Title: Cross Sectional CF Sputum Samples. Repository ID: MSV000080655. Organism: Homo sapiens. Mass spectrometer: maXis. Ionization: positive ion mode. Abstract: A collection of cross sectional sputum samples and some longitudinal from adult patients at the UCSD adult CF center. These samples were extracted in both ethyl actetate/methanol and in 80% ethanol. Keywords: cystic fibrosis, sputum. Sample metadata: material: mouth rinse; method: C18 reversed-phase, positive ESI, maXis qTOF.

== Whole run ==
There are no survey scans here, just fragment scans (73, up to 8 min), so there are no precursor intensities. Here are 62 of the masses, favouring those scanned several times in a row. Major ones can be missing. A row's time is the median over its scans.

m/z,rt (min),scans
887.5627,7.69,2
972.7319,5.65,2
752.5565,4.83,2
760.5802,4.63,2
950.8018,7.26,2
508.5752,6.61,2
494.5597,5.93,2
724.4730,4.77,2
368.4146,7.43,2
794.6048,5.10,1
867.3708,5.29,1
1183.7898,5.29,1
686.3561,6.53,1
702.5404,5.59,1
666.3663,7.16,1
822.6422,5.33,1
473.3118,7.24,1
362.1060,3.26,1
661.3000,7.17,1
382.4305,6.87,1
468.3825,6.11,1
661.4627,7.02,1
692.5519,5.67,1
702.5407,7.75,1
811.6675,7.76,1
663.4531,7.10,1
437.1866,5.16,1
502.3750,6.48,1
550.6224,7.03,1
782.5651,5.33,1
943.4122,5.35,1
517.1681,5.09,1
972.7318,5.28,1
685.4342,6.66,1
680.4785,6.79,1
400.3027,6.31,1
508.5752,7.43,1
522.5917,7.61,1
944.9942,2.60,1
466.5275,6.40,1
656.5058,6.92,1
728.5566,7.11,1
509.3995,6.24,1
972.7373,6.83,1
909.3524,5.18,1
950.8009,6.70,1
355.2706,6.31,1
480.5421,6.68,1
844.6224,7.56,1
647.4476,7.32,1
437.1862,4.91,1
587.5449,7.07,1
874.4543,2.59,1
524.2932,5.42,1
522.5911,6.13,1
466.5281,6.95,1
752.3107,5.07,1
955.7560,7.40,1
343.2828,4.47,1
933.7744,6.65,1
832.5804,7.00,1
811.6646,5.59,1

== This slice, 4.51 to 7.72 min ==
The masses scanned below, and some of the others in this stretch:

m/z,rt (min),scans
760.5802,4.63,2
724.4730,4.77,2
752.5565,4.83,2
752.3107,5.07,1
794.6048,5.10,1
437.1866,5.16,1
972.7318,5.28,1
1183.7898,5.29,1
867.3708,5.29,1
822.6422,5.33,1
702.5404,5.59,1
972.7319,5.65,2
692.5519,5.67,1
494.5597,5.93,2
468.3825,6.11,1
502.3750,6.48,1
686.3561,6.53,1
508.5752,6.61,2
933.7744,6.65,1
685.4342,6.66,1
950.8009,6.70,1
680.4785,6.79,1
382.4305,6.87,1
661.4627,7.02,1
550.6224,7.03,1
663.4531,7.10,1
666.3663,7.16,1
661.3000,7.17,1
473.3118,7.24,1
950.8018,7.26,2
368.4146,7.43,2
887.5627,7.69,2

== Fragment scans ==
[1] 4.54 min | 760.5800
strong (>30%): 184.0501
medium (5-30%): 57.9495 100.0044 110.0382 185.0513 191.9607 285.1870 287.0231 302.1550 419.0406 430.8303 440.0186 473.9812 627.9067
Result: Tentative composition C42H83NO8P+. A better scan would help confirm this. Some main peaks are unassigned, so the spectrum may be mixed.

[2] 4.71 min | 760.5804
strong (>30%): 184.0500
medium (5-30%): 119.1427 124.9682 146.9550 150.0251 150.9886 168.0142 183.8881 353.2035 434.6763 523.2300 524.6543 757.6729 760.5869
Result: Tentative composition C42H83NO8P+. A better scan would help confirm this.

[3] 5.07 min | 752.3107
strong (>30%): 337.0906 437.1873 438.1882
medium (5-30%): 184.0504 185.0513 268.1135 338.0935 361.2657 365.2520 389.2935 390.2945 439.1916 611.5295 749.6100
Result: Tentative formulas, best first: C29H55NO19P+ 0.11. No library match.

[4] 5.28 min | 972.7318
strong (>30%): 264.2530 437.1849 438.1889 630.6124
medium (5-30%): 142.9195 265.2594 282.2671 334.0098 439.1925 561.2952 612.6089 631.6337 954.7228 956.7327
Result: Tentative composition C54H102NO13+.

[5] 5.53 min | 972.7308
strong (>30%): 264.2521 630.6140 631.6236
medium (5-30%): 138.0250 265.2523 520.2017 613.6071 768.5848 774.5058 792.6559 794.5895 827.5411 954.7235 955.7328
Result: Tentative composition C54H102NO13+. (p = 0.82).
Annotated peaks: 265.2523 C18H33O+; 630.6140 C42H80NO2+; 768.5848 C40H82NO12+; 792.6559 C44H90NO10+ loss of C10H12O3; 794.5895 C46H82O10+•; 954.7235 C54H100NO12+ loss of H2O; 955.7328 C54H101NO12+•

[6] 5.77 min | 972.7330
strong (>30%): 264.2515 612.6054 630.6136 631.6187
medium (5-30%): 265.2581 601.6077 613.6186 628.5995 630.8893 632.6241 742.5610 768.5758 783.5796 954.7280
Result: The ion is C54H102NO13+.

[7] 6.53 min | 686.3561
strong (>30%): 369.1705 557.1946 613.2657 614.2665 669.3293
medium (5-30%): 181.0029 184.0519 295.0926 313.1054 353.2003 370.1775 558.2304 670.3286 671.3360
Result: Neutral losses: NH3 to 669.3293. Formula: undetermined. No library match.

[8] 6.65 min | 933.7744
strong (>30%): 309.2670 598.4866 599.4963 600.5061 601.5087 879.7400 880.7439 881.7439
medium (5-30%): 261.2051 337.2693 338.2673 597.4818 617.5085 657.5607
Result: Tentative composition C57H105O9+. A better scan would help confirm this.

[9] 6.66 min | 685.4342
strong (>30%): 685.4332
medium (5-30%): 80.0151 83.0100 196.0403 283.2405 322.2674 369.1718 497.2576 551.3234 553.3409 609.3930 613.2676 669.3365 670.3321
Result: Tentative composition C42H63NaO4P+. This ion alone may not settle the call.

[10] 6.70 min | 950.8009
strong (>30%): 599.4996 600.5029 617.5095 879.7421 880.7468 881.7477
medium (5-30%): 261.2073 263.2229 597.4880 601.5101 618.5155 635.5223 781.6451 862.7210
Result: Tentative composition C57H108NO9+. (p = 0.58).
Annotated peaks: 261.2073 C14H29O4+; 263.2229 C14H31O4+; 601.5101 C38H67NO4+•; 617.5095 C39H69O5+; 635.5223 C39H71O6+; 781.6451 C46H87NO8+•; 862.7210 C53H98O8+•; 879.7421 C57H99O6+; 880.7468 C57H100O6+•

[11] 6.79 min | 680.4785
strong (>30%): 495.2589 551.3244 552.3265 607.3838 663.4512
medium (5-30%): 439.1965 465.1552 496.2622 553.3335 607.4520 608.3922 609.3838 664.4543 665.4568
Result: Tentative composition C42H67NO4P+.

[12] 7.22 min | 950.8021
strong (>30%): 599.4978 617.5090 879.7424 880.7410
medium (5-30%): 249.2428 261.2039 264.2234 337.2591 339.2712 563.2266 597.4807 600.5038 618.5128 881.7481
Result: Tentative composition C57H108NO9+.

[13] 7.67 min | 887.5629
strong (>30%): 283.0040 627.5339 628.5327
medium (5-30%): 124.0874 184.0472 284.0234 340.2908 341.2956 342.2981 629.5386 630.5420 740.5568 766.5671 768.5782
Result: Tentatively the lipid PI 38:4 (C47H83O13P, [M+H]+). (p = 0.60).
Annotated peaks: 284.0234 C15H9O4P+•; 627.5339 C41H71O4+; 768.5782 C44H80O10+•

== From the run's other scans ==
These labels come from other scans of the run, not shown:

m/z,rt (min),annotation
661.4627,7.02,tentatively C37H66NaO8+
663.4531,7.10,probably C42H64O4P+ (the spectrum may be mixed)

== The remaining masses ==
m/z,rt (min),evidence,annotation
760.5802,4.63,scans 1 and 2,tentatively C42H83NO8P+ (the spectrum may be mixed)
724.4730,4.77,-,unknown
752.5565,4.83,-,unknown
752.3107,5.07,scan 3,unknown
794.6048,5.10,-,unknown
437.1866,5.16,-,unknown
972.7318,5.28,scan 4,tentatively C54H102NO13+
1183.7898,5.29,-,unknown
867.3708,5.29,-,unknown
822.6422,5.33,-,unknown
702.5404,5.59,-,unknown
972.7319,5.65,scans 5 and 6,tentatively C54H102NO13+
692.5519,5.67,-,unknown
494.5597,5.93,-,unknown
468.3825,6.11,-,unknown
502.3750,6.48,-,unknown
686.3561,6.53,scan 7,unknown
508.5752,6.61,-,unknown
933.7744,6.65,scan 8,tentatively C57H105O9+
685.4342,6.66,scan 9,tentatively C42H63NaO4P+
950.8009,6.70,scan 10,tentatively C57H108NO9+
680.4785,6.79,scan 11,tentatively C42H67NO4P+
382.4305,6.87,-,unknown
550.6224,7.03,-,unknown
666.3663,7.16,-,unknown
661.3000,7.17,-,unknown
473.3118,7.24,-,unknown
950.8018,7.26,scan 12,tentatively C57H108NO9+
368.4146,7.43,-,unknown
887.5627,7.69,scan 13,"tentatively PI 38:4, C47H83O13P [M+H]+"